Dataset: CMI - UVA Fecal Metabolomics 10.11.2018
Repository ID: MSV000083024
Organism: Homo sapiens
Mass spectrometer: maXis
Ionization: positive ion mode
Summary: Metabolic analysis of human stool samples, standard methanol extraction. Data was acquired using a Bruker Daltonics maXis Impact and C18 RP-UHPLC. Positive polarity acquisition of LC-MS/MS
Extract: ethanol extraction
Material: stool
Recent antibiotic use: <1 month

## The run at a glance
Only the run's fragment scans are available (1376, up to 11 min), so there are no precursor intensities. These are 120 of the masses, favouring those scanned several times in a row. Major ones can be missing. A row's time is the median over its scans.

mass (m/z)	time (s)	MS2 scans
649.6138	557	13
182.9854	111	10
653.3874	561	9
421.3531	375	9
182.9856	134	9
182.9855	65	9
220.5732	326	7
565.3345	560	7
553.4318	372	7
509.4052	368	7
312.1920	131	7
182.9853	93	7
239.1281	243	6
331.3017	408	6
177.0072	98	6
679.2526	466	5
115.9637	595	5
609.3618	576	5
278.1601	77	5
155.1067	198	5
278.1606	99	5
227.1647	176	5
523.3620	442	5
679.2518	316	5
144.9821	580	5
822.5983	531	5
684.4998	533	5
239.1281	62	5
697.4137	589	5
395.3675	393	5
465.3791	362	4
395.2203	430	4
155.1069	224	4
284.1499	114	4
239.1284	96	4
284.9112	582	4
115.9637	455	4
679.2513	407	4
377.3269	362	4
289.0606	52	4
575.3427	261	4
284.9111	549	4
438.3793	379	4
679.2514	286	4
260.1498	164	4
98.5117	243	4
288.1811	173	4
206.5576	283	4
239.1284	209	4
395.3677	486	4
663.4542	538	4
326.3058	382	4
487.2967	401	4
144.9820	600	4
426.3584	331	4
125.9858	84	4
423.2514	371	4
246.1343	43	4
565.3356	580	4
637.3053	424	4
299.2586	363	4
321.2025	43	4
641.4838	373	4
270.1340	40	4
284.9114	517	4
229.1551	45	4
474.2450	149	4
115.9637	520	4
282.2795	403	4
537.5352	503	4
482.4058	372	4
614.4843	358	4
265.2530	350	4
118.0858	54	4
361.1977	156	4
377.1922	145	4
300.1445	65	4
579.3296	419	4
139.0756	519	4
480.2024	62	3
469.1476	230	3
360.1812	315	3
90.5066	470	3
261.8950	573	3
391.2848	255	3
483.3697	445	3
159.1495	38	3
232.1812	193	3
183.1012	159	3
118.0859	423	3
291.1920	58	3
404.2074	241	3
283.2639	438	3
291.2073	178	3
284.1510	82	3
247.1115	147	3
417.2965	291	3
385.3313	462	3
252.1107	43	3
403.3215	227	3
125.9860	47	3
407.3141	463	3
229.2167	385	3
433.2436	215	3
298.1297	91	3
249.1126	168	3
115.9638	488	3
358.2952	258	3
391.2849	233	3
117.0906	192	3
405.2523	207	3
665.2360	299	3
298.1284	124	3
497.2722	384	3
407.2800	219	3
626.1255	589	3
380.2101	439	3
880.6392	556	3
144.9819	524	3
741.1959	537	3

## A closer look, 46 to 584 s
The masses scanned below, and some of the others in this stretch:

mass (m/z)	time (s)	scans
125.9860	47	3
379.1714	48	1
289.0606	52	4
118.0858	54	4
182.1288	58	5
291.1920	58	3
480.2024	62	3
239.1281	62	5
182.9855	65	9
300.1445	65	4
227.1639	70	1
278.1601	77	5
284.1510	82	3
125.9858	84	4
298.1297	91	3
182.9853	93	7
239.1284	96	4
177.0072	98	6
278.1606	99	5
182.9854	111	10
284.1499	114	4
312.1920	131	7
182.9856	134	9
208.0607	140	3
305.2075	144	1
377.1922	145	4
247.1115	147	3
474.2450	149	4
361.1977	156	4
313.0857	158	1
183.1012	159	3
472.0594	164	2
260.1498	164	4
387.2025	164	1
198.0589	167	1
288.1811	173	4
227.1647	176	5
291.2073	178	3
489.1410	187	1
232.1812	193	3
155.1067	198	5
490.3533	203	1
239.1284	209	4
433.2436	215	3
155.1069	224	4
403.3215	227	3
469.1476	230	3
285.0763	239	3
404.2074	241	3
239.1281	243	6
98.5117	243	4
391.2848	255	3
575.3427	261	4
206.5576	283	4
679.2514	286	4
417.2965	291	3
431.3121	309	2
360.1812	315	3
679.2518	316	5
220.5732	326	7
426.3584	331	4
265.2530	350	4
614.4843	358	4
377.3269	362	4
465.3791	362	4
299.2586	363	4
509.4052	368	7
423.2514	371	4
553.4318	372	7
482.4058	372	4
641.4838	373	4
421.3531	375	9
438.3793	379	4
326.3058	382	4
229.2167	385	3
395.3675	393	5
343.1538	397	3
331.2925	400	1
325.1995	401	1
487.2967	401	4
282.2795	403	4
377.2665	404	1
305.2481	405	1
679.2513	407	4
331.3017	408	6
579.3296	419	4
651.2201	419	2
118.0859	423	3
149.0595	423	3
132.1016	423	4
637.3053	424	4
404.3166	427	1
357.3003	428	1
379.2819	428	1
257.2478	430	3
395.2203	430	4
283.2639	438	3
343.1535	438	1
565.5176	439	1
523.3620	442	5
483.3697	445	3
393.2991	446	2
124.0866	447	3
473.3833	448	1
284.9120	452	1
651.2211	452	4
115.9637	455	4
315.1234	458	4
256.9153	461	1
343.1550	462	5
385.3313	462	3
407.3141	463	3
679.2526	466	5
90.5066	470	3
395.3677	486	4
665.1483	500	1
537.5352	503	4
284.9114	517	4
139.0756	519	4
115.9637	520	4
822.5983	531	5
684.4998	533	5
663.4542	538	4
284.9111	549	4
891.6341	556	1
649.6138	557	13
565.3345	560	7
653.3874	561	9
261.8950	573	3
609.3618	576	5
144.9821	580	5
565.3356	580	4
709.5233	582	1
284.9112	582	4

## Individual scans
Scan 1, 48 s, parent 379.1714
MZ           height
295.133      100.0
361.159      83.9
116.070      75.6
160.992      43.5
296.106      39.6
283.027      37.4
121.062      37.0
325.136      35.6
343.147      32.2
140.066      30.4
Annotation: Ion formula probably C15H27N2O9+. This scan alone may not settle the call.

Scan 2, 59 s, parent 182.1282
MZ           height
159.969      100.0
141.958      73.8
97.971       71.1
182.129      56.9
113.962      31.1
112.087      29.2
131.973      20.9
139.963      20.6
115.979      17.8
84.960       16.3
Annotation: Small ions: 112.087 C5H10N3+. Formula: undetermined. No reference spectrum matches.

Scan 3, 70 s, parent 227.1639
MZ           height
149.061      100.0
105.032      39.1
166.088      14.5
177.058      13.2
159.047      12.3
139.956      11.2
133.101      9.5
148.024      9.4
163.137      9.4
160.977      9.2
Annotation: Ion formula probably C13H23O3+. This spectrum alone may not be enough to confirm it. Much of the strong signal is not assigned to this ion.

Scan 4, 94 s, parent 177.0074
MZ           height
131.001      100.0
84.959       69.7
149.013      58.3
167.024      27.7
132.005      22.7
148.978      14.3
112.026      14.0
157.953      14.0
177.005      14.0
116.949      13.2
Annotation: Mass differences fit CO to 149.013, CH2O2 to 131.001. Formula: undetermined. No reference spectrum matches.

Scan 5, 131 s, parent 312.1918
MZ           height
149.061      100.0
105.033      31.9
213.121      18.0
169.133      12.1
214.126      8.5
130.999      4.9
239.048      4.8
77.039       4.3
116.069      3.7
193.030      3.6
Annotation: [M+H]+ of C15H25N3O4; probably Val-pro-pro, CC(C)C(N)C(=O)N1CCCC1C(=O)N1CCCC1C(=O)O or a near isomer. (p = 0.78). Likely class: Polypeptides. This scan alone may not settle the call.
Fragment ions: 169.133 C9H17N2O+ (C6H9NO3 lost) | 149.061 C9H9O2+ (C6H17N3O2 lost) | 105.033 C7H5O+ | 77.039 C6H5+

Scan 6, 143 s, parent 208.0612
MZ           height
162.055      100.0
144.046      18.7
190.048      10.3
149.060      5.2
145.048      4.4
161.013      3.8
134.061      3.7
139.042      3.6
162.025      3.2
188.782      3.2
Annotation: Ion C10H10NO4+, likely [M+H]+ of C10H9NO4; structure open. (p = 0.92). Likely class: Indoles and derivatives. This scan alone may not settle the call.
Fragment ions: 162.055 C9H8NO2+ (CH2O2 lost) | 149.060 C9H9O2+ (CHNO2 lost)
Chance of each structure for C10H9NO4 [M+H]+: 12% 2-(7-hydroxy-2-oxo-1,3-dihydroindol-3-yl)acetic acid, O=C(O)CC1C(=O)Nc2c(O)cccc21 | 4% 2-(6-hydroxy-2-oxo-1,3-dihydroindol-3-yl)acetic acid, O=C(O)CC1C(=O)Nc2cc(O)ccc21 | 3% 2-(5-hydroxy-2-oxo-1,3-dihydroindol-3-yl)acetic acid, O=C(O)CC1C(=O)Nc2ccc(O)cc21 (in silico) | 81% other

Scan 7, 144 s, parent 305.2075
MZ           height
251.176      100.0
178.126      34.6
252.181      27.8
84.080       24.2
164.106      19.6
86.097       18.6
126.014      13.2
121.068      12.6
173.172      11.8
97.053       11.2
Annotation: Mass differences fit 3 H2O to 251.176. Small ions: 84.080 C5H10N+. Possible markers: 84.080 (lysine or pipecolate immonium). Formula: undetermined. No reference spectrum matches.

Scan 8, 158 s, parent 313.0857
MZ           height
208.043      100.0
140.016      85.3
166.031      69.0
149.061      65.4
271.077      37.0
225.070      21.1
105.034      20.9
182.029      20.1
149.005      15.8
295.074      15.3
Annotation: [M+H]+ of C13H16N2O5S, probably Acetaminophen mercapturate, CC(=O)Nc1ccc(O)c(SCC(NC(C)=O)C(=O)O)c1. (p = 0.73). Likely class: Carboxylic acids and derivatives.
Fragment ions: 295.074 C13H15N2O4S+ (H2O lost) | 225.070 C10H13N2O2S+ (C3H4O3 lost) | 208.043 C10H10NO2S+ (C3H7NO3 lost) | 166.031 C8H8NOS+ (C5H9NO4 lost) | 149.061 C9H9O2+ (C4H8N2O3S lost) | 149.005 C8H5OS+ (C5H12N2O4 lost) | 140.016 C6H6NOS+ (C7H11NO4 lost) | 105.034 C7H5O+
Chance of each structure for C13H16N2O5S [M+H]+: 73% Acetaminophen mercapturate, CC(=O)Nc1ccc(O)c(SCC(NC(C)=O)C(=O)O)c1 | 27% other

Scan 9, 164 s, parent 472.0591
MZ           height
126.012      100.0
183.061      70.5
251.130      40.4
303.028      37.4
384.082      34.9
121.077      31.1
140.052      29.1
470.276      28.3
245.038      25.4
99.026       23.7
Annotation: Ion C16H18N5O8S2+, likely [M+H]+ of C16H17N5O8S2; structure open. This scan alone may not settle the call. (p = 0.86).
Fragment ions: 303.028 C10H11N2O7S+ (C6H7N3OS lost) | 251.130 C15H15N4+ | 140.052 C7H10NS+ | 126.012 C4H4N3S+ | 121.077 C7H9N2+ | 99.026 C5H7S+

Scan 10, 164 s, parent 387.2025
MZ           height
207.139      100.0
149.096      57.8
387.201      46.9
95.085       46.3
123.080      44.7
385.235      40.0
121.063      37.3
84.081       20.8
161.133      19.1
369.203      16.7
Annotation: Mass differences fit C6H12O6 to 207.139. Small ions: 149.096 C10H13O+, 123.080 C8H11O+, 84.081 C5H10N+. Possible markers: 84.081 (lysine or pipecolate immonium). Formula: undetermined. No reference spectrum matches.

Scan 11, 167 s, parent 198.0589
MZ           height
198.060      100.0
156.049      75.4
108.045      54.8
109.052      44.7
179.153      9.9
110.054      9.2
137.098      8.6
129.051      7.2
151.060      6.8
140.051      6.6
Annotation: Small ions: 151.060 C5H11O5+. Formula: undetermined. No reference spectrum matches.

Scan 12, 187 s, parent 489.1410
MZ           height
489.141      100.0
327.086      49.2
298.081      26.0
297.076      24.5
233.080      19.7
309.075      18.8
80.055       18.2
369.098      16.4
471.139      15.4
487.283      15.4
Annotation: Mass differences fit C6H10O5 to 327.086. Formula: undetermined. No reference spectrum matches.

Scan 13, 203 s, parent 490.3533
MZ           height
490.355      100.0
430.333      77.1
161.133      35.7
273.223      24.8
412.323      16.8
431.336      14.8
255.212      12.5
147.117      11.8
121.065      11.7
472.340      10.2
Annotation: Ion formula C29H48NO5+; adduct and structure open.

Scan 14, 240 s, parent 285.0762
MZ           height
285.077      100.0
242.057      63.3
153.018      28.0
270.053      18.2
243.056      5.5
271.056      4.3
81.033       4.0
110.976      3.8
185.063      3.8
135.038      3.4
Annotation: [M+H]+ of C16H12O5; a weak lead is Acacetin, COc1ccc(-c2cc(=O)c3c(O)cc(O)cc3o2)cc1 or something close to it. (p = 0.57). Likely class: Flavonoids.
Fragment ions: 285.077 C16H13O5+ precursor | 270.053 C15H10O5+• | 242.057 C14H10O4+• | 153.018 C7H5O4+ (C9H8O lost) | 81.033 C5H5O+
Chance of each structure: 10% Acacetin, COc1ccc(-c2cc(=O)c3c(O)cc(O)cc3o2)cc1 as [M+H]+ | 3% 2-(3-hydroxy-4-methoxyphenyl)chromenylium-5,7-diol, COc1ccc(-c2ccc3c(O)cc(O)cc3[o+]2)cc1O as [M]+ | 87% other

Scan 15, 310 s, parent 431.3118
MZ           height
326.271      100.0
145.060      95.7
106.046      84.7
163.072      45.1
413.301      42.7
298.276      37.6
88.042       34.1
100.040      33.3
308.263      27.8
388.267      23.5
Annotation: Ion formula probably C22H43N2O6+.

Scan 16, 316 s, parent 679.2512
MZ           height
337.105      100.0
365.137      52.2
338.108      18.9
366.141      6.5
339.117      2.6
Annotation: Ranked ion formulas (unconfirmed): C38H40NaO10+ 0.38. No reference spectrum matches.

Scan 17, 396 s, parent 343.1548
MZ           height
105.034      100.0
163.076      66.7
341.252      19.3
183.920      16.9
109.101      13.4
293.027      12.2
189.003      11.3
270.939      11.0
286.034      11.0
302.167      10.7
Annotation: [M+H]+ of C20H22O5; a weak lead is Di(propylene glycol) dibenzoate, CC(COCC(C)OC(=O)c1ccccc1)OC(=O)c1ccccc1 or something close to it. (p = 0.58).
Fragment ions: 163.076 C10H11O2+ (C10H12O3 lost) | 109.101 C8H13+ | 105.034 C7H5O+
Chance of each structure for C20H22O5 [M+H]+: 44% Di(propylene glycol) dibenzoate, CC(COCC(C)OC(=O)c1ccccc1)OC(=O)c1ccccc1 | 3% 3-(3-benzoyloxypropoxy)propyl benzoate, O=C(OCCCOCCCOC(=O)c1ccccc1)c1ccccc1 | 53% other

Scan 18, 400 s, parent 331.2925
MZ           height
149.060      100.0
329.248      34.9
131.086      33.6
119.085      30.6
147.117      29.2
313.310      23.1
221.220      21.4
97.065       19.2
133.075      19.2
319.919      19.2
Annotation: Small ions: 131.086 C10H11+, 119.085 C9H11+, 97.065 C6H9O+. Formula: undetermined. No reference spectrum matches.

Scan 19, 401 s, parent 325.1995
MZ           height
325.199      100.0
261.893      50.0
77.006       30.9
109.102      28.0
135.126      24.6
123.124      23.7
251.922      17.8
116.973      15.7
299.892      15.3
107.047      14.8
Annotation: Ion formula probably C16H30NaO5+. This scan alone may not settle the call. Much of the strong signal is not assigned to this ion.

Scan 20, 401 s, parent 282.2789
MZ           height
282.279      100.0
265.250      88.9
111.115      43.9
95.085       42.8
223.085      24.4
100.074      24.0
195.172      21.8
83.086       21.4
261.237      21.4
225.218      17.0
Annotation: Ion formula C18H36NO+; adduct and structure open. This scan alone may not settle the call. Much of the strong signal is not assigned to this ion.

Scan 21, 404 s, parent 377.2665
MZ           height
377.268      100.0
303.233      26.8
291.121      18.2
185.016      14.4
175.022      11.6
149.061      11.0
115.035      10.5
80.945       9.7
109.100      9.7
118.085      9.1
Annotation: Ion formula probably C21H38NaO4+. Another ion of the same compound would help confirm this.

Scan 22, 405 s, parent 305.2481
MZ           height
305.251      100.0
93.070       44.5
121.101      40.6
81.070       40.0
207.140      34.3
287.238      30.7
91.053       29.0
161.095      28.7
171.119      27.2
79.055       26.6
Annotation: Mass differences fit H2O to 287.238. Ranked ion formulas (unconfirmed): C20H33O2+ 0.69. Assuming C20H33O2+: fragment formulas: 161.095 C11H13O+, 121.101 C9H13+, 93.070 C7H9+, 91.053 C7H7+, 81.070 C6H9+, 79.055 C6H7+. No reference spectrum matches.

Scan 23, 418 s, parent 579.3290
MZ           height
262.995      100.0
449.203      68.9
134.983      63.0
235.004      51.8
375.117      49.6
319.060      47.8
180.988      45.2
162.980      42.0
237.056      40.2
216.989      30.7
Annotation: Ion formula probably C28H52O10P+. This scan alone may not settle the call.

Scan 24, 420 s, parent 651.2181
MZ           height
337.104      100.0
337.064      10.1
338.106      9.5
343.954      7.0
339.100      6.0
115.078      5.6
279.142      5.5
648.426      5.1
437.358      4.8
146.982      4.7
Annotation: Ion formula probably C36H36NaO10+. This scan alone may not settle the call. (p = 0.79).
Fragment ions: 337.104 C18H18NaO5+

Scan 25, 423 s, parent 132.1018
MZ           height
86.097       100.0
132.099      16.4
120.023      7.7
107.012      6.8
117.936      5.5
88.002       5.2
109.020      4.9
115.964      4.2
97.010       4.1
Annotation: [M+H]+ of C6H13NO2; a weak lead is Leucine, CC(C)CC(N)C(=O)O or something close to it. (p = 0.51). Likely class: Carboxylic acids and derivatives.
Fragment ions: 86.097 C5H12N+ (CH2O2 lost)

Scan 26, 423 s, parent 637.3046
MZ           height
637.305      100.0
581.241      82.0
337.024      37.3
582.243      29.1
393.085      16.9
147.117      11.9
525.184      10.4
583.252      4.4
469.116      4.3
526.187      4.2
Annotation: Ion formula probably C33H51O8P2+. (p = 0.58).
Fragment ions: 637.305 C33H51O8P2+ precursor | 581.241 C29H43O8P2+ (C4H8 lost) | 469.116 C21H27O8P2+ (C12H24 lost) | 337.024 C11H15O8P2+ | 147.117 C11H15+
Chance of each structure for C33H50O8P2 [M+H]+: 47% CC(C)(C)c1ccc(OP2(=O)OCC3(CO2)COP(=O)(Oc2ccc(C(C)(C)C)cc2C(C)(C)C)OC3)c(C(C)(C)C)c1 | 53% other

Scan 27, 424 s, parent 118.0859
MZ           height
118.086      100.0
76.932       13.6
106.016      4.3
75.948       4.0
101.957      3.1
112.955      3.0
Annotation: Ion formula C5H12NO2+; adduct and structure open. This scan alone may not settle the call.

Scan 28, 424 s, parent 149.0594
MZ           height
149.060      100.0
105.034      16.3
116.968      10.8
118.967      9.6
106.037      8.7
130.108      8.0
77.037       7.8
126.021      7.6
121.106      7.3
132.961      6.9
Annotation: Ion formula C9H9O2+; adduct and structure open. This scan alone may not settle the call.

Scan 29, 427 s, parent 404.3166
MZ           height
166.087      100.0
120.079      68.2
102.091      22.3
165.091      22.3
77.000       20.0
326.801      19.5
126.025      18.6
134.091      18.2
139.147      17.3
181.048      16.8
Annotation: [M+H]+ of C25H41NO3; a weak lead is Phe-C16:0, CCCCCCCCCCCCCCCC(=O)NC(Cc1ccccc1)C(=O)O or something close to it. Much of the strong signal is not assigned to this ion.

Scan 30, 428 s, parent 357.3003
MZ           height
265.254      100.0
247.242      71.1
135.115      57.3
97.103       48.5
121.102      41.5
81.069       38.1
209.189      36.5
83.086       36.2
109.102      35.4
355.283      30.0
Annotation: Ion formula C21H41O4+; adduct and structure open.

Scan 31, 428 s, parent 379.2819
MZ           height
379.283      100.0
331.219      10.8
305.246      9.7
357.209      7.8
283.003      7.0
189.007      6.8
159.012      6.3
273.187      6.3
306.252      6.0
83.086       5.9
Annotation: Ion formula C21H40NaO4+; adduct and structure open. Another ion of the same compound would help confirm this.

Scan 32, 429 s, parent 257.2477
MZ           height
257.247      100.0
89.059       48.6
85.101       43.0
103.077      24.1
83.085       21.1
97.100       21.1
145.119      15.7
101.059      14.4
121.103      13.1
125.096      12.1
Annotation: Ion formula C16H33O2+; adduct and structure open.

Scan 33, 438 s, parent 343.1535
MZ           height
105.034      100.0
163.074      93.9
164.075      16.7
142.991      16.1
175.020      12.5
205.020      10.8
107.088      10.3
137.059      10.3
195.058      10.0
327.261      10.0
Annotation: [M+H]+ of C20H22O5; a weak lead is Di(propylene glycol) dibenzoate, CC(COCC(C)OC(=O)c1ccccc1)OC(=O)c1ccccc1 or something close to it. (p = 0.58).
Fragment ions: 163.074 C10H11O2+ (C10H12O3 lost) | 137.059 C8H9O2+ | 105.034 C7H5O+
Chance of each structure for C20H22O5 [M+H]+: 20% Di(propylene glycol) dibenzoate, CC(COCC(C)OC(=O)c1ccccc1)OC(=O)c1ccccc1 | 7% 2-(2-benzoyloxypropoxy)propyl benzoate, CC(COC(=O)c1ccccc1)OCC(C)OC(=O)c1ccccc1 | 3% 3-(3-benzoyloxypropoxy)propyl benzoate, O=C(OCCCOCCCOC(=O)c1ccccc1)c1ccccc1 | 70% other

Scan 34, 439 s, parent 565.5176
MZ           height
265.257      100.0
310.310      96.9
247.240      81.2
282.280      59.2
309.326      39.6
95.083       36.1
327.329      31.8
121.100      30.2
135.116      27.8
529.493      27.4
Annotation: Ion formula C36H69O4+; adduct and structure open. This scan alone may not settle the call. Much of the strong signal is not assigned to this ion.

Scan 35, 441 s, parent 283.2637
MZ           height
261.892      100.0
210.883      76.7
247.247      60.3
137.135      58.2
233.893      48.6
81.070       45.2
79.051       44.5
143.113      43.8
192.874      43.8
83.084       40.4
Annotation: Ion formula C18H35O2+; adduct and structure open. This scan alone may not settle the call. Much of the strong signal is not assigned to this ion.

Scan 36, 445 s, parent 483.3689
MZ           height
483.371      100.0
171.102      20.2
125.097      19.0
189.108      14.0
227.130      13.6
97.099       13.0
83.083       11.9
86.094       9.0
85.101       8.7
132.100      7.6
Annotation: Formula: undetermined. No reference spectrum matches.

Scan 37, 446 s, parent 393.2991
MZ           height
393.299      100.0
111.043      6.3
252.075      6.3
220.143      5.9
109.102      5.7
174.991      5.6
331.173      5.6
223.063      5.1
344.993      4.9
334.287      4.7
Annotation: Ion formula probably C22H42NaO4+. Another ion of the same compound would help confirm this.

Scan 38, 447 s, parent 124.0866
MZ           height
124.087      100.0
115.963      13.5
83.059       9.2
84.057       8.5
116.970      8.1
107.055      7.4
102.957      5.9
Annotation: Ion formula C6H10N3+; adduct and structure open. This scan alone may not settle the call.

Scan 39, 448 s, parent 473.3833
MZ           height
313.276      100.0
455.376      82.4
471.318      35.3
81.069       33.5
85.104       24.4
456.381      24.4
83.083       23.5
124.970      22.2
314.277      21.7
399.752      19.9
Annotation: Ion formula probably C27H53O6+. This scan alone may not settle the call. Much of the strong signal is not assigned to this ion.

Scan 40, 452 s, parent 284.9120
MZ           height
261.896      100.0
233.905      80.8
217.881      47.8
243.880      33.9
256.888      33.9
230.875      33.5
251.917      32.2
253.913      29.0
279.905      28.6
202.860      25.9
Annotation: Likely inorganic or metal-containing ion. (p = 0.65)

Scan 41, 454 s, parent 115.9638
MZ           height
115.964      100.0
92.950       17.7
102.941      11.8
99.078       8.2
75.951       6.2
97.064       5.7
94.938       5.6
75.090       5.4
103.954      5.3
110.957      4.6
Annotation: Likely inorganic or metal-containing ion. (p = 0.65)

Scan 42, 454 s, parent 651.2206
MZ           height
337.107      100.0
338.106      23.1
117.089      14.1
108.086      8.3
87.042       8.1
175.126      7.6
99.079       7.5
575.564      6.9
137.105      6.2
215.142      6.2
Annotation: Ion formula probably C36H36NaO10+. This scan alone may not settle the call. (p = 0.79).
Fragment ions: 337.107 C20H17O5+ | 215.142 C15H19O+

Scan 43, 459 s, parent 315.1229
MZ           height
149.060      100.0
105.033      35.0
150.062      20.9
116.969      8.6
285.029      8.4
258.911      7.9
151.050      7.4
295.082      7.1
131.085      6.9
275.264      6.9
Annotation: [M+H]+ of C18H18O5; probably Diethylene glycol dibenzoate, O=C(OCCOCCOC(=O)c1ccccc1)c1ccccc1 or a near isomer. (p = 0.74).
Fragment ions: 149.060 C9H9O2+ (C9H10O3 lost) | 131.085 C10H11+ (C8H8O5 lost) | 105.033 C7H5O+
Chance of each structure for C18H18O5 [M+H]+: 45% Diethylene glycol dibenzoate, O=C(OCCOCCOC(=O)c1ccccc1)c1ccccc1 | 55% other

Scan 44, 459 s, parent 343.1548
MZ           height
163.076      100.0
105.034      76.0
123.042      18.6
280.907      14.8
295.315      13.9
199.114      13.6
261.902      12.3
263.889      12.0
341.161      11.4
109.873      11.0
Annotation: [M+H]+ of C20H22O5; a weak lead is Di(propylene glycol) dibenzoate, CC(COCC(C)OC(=O)c1ccccc1)OC(=O)c1ccccc1 or something close to it. (p = 0.58).
Fragment ions: 163.076 C10H11O2+ (C10H12O3 lost) | 105.034 C7H5O+
Chance of each structure for C20H22O5 [M+H]+: 45% Di(propylene glycol) dibenzoate, CC(COCC(C)OC(=O)c1ccccc1)OC(=O)c1ccccc1 | 9% 3-(2-benzoyloxypropoxy)propyl benzoate, CC(COCCCOC(=O)c1ccccc1)OC(=O)c1ccccc1 | 7% 2-(2-benzoyloxypropoxy)propyl benzoate, CC(COC(=O)c1ccccc1)OCC(C)OC(=O)c1ccccc1 | 39% other

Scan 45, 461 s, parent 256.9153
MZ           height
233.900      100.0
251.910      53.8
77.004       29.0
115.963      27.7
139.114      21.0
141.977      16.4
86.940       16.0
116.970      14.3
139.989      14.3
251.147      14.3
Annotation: Likely inorganic or metal-containing ion. (p = 0.65)

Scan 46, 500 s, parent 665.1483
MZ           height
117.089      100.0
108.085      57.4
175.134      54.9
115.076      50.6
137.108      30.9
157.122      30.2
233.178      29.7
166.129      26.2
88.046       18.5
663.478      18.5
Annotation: Small ions: 115.076 C6H11O2+. Formula: undetermined. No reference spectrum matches.

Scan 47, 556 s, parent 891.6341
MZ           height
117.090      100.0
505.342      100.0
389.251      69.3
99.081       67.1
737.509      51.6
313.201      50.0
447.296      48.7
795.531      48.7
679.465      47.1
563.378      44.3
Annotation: Small ions: 99.081 C6H11O+. Formula: undetermined. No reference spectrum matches.

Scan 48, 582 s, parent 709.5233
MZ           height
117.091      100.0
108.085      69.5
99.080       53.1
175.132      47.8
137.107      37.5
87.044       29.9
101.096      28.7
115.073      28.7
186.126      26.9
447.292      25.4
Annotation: Small ions: 137.107 C8H13N2+, 117.091 C6H13O2+, 101.096 C6H13O+, 99.080 C6H11O+, 87.044 C4H7O2+. Formula: undetermined. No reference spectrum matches.

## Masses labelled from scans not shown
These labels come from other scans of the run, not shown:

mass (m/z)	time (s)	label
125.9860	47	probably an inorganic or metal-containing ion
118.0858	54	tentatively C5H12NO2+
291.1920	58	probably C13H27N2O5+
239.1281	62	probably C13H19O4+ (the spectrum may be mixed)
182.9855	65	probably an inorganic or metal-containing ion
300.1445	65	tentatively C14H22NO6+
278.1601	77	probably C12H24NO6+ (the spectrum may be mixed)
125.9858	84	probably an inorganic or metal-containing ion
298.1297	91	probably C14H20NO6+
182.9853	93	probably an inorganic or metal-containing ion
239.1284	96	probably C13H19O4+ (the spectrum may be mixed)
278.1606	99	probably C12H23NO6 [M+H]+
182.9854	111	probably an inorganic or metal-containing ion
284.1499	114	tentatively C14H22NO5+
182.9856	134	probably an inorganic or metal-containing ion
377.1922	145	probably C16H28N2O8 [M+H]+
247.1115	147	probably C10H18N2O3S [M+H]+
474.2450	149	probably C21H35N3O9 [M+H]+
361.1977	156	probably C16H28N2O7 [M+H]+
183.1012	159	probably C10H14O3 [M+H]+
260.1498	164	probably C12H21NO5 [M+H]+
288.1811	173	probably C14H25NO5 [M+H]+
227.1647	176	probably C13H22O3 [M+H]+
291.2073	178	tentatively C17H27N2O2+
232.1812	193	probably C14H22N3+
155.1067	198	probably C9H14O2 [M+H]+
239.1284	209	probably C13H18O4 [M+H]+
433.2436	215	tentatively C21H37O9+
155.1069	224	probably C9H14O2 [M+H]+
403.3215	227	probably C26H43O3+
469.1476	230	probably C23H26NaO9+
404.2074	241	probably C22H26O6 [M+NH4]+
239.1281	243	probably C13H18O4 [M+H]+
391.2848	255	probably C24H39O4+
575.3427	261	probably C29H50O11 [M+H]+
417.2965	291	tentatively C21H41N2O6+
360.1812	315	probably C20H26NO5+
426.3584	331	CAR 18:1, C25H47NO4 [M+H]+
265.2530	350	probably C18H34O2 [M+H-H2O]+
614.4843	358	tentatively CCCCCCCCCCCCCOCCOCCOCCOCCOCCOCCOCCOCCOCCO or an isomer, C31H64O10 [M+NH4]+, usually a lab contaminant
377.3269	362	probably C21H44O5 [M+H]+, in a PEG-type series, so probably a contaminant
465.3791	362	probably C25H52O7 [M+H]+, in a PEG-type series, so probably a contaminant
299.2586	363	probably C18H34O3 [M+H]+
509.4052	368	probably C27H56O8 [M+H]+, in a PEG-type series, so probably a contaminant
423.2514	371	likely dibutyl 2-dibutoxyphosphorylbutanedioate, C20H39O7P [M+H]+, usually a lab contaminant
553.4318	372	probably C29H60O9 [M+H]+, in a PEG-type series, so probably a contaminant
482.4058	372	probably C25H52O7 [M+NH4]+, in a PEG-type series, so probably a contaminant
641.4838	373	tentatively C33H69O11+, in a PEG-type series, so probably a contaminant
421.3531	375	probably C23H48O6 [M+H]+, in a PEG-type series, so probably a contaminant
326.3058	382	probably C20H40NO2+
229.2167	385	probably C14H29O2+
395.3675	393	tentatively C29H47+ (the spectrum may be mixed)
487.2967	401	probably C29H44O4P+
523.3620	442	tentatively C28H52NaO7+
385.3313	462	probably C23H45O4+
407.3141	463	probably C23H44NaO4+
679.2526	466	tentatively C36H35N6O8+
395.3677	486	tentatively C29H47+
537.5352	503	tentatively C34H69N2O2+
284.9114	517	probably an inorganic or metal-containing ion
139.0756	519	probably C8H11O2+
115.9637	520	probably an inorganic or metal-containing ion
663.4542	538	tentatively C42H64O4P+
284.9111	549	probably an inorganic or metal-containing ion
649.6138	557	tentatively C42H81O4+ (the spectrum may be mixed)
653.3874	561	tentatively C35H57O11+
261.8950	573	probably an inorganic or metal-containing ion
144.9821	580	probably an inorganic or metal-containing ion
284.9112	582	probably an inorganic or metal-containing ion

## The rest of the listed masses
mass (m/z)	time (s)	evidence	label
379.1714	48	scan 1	tentatively C15H27N2O9+
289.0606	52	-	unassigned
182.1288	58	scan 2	unassigned
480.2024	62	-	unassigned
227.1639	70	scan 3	tentatively C13H23O3+ (the spectrum may be mixed)
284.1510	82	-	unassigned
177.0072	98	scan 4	unassigned
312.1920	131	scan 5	likely Val-pro-pro or an isomer, C15H25N3O4 [M+H]+
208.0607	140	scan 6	probably C10H9NO4 [M+H]+
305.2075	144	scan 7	unassigned
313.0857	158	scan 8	likely Acetaminophen mercapturate, C13H16N2O5S [M+H]+
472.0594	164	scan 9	probably C16H17N5O8S2 [M+H]+
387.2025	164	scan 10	unassigned
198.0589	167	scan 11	unassigned
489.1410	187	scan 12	unassigned
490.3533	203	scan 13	probably C29H48NO5+
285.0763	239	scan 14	tentatively Acacetin or an isomer, C16H12O5 [M+H]+
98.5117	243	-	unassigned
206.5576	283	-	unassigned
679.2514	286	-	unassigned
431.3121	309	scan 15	tentatively C22H43N2O6+
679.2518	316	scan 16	unassigned
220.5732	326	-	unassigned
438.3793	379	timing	probably [M+NH4]+ of the molecule that gives 421.3531 (C23H48O6), in a PEG-type series, so probably a contaminant
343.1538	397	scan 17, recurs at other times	tentatively Di(propylene glycol) dibenzoate or an isomer, C20H22O5 [M+H]+, usually a lab contaminant (perhaps background, or a peak's tail)
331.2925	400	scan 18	unassigned
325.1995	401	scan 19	tentatively C16H30NaO5+ (the spectrum may be mixed)
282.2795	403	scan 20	probably C18H36NO+ (the spectrum may be mixed)
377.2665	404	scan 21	tentatively C21H38NaO4+
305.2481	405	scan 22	unassigned
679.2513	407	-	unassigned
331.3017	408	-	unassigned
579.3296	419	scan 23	tentatively C28H52O10P+
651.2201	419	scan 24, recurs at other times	tentatively C36H36NaO10+ (perhaps background, or a peak's tail)
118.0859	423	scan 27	probably C5H12NO2+
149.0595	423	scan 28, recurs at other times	probably C9H9O2+ (perhaps background, or a peak's tail)
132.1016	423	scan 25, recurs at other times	tentatively Leucine or an isomer, C6H13NO2 [M+H]+ (perhaps background, or a peak's tail)
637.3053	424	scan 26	tentatively C33H51O8P2+
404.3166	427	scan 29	tentatively Phe-C16:0 or an isomer, C25H41NO3 [M+H]+ (the spectrum may be mixed)
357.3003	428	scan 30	probably C21H41O4+
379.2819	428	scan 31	probably C21H40NaO4+
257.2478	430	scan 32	probably C16H33O2+
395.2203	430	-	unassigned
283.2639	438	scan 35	probably C18H35O2+ (the spectrum may be mixed)
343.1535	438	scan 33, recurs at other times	tentatively Di(propylene glycol) dibenzoate or an isomer, C20H22O5 [M+H]+, usually a lab contaminant (perhaps background, or a peak's tail)
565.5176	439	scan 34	probably C36H69O4+ (the spectrum may be mixed)
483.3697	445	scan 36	unassigned
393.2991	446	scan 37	tentatively C22H42NaO4+
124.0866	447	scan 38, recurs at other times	probably C6H10N3+ (perhaps background, or a peak's tail)
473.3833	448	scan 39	tentatively C27H53O6+ (the spectrum may be mixed)
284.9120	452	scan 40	probably an inorganic or metal-containing ion
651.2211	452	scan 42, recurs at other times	tentatively C36H36NaO10+ (perhaps background, or a peak's tail)
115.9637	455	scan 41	probably an inorganic or metal-containing ion
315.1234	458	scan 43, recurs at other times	likely Diethylene glycol dibenzoate or an isomer, C18H18O5 [M+H]+, usually a lab contaminant (perhaps background, or a peak's tail)
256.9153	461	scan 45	probably an inorganic or metal-containing ion
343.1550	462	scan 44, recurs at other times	tentatively Di(propylene glycol) dibenzoate or an isomer, C20H22O5 [M+H]+, usually a lab contaminant (perhaps background, or a peak's tail)
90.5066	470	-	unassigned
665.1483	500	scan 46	unassigned
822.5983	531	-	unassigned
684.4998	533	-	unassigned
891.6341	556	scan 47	unassigned
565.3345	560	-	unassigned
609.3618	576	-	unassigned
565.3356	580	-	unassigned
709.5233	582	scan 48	unassigned

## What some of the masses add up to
- At 375 s, 2 masses probably come from one molecule, C23H48O6, in a PEG-type series, so probably a contaminant: 421.3531 [M+H]+ and 438.3793 [M+NH4]+.